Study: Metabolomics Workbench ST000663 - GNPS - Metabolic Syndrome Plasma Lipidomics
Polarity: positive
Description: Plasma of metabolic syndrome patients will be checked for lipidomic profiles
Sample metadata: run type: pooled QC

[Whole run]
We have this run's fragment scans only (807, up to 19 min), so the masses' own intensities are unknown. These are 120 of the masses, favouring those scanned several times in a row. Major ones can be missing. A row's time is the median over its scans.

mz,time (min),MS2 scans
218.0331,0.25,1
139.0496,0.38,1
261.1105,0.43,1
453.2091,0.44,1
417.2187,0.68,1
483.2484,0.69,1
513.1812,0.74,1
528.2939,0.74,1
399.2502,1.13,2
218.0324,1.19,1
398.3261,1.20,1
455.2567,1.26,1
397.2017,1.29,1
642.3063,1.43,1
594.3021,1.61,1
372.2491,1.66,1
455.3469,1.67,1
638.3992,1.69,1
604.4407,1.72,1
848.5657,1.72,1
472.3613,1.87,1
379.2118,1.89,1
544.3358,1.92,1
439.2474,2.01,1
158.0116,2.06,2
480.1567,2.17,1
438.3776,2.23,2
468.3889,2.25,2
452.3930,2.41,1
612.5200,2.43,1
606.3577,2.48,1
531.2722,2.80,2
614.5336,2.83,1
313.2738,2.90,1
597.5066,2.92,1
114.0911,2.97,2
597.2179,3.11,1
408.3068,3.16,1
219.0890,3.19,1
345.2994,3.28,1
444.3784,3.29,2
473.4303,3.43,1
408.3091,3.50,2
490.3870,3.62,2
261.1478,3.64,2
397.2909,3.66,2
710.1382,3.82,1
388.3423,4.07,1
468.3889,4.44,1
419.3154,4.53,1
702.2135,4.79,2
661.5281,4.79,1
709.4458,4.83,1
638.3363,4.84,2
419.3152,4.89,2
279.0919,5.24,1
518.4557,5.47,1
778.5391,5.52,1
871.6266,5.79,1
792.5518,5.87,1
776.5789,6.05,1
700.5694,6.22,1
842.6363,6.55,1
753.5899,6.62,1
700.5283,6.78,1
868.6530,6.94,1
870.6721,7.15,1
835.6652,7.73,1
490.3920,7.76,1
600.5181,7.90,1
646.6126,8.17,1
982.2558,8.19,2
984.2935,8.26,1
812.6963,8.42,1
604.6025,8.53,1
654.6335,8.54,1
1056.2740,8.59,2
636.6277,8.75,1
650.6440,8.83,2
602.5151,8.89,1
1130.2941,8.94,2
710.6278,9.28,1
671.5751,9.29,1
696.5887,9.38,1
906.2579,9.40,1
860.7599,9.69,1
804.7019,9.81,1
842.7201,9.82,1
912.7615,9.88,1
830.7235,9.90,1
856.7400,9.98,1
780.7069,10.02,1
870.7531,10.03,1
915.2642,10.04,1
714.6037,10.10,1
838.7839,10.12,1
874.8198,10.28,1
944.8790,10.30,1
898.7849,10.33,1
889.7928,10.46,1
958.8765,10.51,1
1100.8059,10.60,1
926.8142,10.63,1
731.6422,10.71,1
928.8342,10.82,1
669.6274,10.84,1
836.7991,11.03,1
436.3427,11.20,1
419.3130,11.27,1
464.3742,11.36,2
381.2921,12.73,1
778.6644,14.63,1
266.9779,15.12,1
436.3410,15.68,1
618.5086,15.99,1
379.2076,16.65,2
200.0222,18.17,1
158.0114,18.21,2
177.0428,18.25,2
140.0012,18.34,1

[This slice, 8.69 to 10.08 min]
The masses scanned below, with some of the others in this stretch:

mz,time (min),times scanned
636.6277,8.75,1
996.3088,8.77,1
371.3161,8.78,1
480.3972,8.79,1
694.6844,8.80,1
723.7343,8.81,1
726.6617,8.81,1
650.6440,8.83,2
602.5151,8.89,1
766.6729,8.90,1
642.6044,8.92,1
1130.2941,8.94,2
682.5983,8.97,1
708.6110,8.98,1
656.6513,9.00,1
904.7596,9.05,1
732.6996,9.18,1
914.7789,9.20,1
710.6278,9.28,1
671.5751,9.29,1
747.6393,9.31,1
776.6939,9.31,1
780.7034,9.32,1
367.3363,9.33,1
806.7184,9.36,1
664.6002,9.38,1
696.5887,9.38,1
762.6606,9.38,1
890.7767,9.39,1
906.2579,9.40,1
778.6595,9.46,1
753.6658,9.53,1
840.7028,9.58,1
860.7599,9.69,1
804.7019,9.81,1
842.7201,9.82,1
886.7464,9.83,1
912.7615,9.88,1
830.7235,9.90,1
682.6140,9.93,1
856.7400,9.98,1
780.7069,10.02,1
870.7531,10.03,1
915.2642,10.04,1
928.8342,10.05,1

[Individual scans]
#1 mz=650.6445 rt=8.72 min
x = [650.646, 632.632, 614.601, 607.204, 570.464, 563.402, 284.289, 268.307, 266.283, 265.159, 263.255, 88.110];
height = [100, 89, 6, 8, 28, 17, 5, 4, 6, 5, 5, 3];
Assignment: C42H84NO3+; most likely C42H83NO3 as [M+H]+. No structure assigned. Estimated probability 0.98. Class: Sphingolipids.
Peak assignments: 650.646 = precursor; 632.632 = C42H82NO2+ (loss of H2O); 266.283 = C18H36N+

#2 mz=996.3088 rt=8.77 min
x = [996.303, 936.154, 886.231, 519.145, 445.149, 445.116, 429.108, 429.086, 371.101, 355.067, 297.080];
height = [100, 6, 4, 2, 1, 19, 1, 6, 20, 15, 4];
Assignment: Reads as siloxane background ion. Estimated probability 0.95.

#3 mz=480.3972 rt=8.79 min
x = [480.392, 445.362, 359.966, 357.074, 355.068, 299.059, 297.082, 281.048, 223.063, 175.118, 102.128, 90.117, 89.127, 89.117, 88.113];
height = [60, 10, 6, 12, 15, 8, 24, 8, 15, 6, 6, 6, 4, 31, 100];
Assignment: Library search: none. No confident formula. Fragments with one fitting formula: 102.128 C6H16N+, 88.113 C5H14N+.

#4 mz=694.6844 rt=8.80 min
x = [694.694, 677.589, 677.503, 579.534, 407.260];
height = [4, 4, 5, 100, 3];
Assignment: Reads as inorganic or metal-containing ion. Estimated probability 0.80.

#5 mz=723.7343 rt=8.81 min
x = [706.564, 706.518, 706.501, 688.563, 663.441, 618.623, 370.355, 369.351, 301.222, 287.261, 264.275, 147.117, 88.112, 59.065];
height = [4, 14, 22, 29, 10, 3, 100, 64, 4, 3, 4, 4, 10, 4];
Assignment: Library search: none. Tentative formulas, best first: C46H95N2O3+ 0.41. Fragments with one fitting formula: 88.112 C5H14N+.

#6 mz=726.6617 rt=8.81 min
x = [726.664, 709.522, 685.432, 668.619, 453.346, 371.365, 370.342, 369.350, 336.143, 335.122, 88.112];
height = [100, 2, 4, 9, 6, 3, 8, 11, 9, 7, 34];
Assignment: Tentative composition C44H88NO6+. This scan alone may not settle the call. Estimated probability 0.74.
Peak assignments: 726.664 = precursor; 668.619 = C41H82NO5+ (loss of C3H6O); 371.365 = C27H47+; 369.350 = C27H45+; 88.112 = C5H14N+

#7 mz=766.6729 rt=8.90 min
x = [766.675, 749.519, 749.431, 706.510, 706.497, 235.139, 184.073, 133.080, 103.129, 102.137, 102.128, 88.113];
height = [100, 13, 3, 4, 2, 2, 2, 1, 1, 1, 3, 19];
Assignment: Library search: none. No confident formula. Fragments with one fitting formula: 102.128 C6H16N+, 88.113 C5H14N+.

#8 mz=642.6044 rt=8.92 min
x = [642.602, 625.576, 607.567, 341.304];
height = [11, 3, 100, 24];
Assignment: Tentative composition C39H80NO5+.
Peak assignments: 642.602 = precursor; 607.567 = C39H75O4+ (loss of H2O + NH3); 341.304 = C21H41O3+

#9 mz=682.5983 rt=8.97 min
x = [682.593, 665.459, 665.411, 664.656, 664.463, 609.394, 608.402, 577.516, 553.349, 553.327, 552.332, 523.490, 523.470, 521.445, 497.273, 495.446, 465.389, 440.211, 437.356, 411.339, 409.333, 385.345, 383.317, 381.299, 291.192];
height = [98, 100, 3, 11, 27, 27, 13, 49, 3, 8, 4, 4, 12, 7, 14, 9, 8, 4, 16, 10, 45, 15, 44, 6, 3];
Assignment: The ion is C41H80NO6+. This scan alone may not settle the call.

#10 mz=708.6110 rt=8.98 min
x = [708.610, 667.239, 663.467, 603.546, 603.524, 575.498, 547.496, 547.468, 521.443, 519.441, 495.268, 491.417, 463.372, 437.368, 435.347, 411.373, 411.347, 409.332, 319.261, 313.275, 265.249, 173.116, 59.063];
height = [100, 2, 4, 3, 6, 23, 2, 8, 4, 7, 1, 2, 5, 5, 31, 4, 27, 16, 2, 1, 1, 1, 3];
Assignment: C43H82NO6+; most likely C43H78O6 as [M+NH4]+. No structure assigned. Estimated probability 0.97. Class: Glycerolipids.
Peak assignments: 708.610 = precursor; 603.524 = C38H69NO4+•; 547.468 = C35H63O4+; 521.443 = C32H59NO4+•; 519.441 = C33H59O4+; 435.347 = C27H47O4+; 411.347 = C25H47O4+; 409.332 = C25H45O4+; 319.261 = C21H35O2+

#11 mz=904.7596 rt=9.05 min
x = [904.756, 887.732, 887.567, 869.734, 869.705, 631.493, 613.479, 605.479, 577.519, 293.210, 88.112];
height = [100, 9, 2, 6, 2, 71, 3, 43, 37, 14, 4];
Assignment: The ion is C55H102NO8+. Estimated probability 0.99. Class: Glycerolipids.
Peak assignments: 904.756 = precursor; 887.732 = C55H99O8+ (loss of NH3); 631.493 = C39H67O6+; 605.479 = C37H65O6+; 577.519 = C37H69O4+; 293.210 = C18H29O3+

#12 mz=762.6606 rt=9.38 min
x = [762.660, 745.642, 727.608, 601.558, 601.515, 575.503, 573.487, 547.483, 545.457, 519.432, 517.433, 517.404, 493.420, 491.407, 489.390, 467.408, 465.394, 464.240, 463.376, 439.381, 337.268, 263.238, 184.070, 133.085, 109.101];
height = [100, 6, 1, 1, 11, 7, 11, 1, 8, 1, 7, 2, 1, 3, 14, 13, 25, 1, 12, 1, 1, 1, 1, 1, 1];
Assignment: The ion is C47H88NO6+. Estimated probability 1.00. Class: Glycerolipids.
Peak assignments: 762.660 = precursor; 601.558 = C40H73O3+; 601.515 = C39H69O4+; 575.503 = C37H67O4+; 573.487 = C37H65O4+; 545.457 = C35H61O4+; 491.407 = C31H55O4+; 467.408 = C29H55O4+; 465.394 = C29H53O4+; 463.376 = C29H51O4+

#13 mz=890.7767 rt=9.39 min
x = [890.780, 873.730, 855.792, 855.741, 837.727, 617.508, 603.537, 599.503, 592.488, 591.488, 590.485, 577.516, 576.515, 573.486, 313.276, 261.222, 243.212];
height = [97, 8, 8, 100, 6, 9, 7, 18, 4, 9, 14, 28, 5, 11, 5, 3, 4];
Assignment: C55H104NO7+; most likely C55H100O7 as [M+NH4]+. No structure assigned. Estimated probability 0.97. Class: Glycerolipids.
Peak assignments: 890.780 = precursor; 855.741 = C55H99O6+ (loss of H2O + NH3); 603.537 = C39H71O4+; 577.516 = C37H69O4+; 573.486 = C37H65O4+

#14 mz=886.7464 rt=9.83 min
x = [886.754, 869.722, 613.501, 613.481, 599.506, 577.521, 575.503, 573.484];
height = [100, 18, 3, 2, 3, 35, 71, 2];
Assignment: The ion is C55H100NO7+. Estimated probability 0.98. Class: Glycerolipids.
Peak assignments: 886.754 = precursor; 869.722 = C55H97O7+ (loss of NH3); 599.506 = C39H67O4+; 575.503 = C37H67O4+

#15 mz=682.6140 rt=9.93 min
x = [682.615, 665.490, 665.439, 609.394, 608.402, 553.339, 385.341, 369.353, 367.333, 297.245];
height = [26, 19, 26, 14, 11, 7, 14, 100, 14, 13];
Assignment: Probably CE 18:2;O, C45H76O3, as [M+NH4]+. Estimated probability 0.82.
Peak assignments: 682.615 = precursor; 369.353 = C27H45+; 367.333 = C27H43+; 297.245 = C21H31N+•

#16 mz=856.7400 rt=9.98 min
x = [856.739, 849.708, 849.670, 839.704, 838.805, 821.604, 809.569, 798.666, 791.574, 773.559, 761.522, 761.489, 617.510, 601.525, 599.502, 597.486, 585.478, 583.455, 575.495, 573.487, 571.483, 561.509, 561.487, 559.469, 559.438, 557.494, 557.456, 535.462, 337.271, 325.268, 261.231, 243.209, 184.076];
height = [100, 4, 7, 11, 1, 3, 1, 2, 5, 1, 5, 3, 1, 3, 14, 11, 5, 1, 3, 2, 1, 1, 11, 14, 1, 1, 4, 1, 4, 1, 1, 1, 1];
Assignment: Precursor ion composition C54H98NO6+; no structure assigned.
Peak assignments: 856.739 = precursor; 617.510 = C39H69O5+; 599.502 = C39H67O4+; 597.486 = C39H65O4+; 573.487 = C37H65O4+; 561.509 = C33H69O6+; 561.487 = C36H65O4+; 559.469 = C36H63O4+; 557.494 = C37H65O3+; 557.456 = C36H61O4+; 184.076 = C12H10NO+

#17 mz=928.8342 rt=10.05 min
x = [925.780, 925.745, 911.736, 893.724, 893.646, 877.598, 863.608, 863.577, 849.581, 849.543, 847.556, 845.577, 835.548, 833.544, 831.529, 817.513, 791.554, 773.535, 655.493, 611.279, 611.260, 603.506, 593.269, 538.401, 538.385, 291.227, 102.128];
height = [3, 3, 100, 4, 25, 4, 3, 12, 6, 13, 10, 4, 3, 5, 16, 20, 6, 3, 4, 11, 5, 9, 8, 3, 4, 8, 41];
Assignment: Tentative composition C59H110NO6+.

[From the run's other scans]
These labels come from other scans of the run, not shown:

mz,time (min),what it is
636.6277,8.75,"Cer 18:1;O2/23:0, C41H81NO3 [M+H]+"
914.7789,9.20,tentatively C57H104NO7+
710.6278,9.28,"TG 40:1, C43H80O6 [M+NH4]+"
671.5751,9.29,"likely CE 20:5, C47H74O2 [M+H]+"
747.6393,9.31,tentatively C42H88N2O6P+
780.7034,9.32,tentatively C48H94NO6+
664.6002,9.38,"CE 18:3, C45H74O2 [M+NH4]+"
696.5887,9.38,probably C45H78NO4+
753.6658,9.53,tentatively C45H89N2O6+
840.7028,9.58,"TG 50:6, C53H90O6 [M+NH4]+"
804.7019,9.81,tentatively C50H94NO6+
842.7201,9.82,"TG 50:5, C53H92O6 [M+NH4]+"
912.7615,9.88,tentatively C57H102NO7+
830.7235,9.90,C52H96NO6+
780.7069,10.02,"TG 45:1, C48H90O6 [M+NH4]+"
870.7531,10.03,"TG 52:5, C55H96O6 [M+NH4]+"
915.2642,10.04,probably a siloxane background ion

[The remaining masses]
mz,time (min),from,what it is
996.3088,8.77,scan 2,probably a siloxane background ion
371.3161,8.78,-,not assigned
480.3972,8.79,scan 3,not assigned
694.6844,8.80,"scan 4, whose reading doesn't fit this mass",not assigned
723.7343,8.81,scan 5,not assigned
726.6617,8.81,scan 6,tentatively C44H88NO6+
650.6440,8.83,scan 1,probably C42H83NO3 [M+H]+
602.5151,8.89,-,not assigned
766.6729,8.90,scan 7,not assigned
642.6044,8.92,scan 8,tentatively C39H80NO5+
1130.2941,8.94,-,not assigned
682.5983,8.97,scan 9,probably C41H80NO6+
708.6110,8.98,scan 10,probably C43H78O6 [M+NH4]+
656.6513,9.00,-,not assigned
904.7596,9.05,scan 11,C55H102NO8+
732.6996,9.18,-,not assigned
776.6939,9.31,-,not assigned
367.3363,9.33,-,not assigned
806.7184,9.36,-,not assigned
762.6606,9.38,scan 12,C47H88NO6+
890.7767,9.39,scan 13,probably C55H100O7 [M+NH4]+
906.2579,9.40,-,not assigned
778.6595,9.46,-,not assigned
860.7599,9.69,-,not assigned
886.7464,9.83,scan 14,C55H100NO7+
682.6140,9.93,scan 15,"likely CE 18:2;O, C45H76O3 [M+NH4]+"
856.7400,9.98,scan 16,C54H98NO6+
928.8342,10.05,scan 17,tentatively C59H110NO6+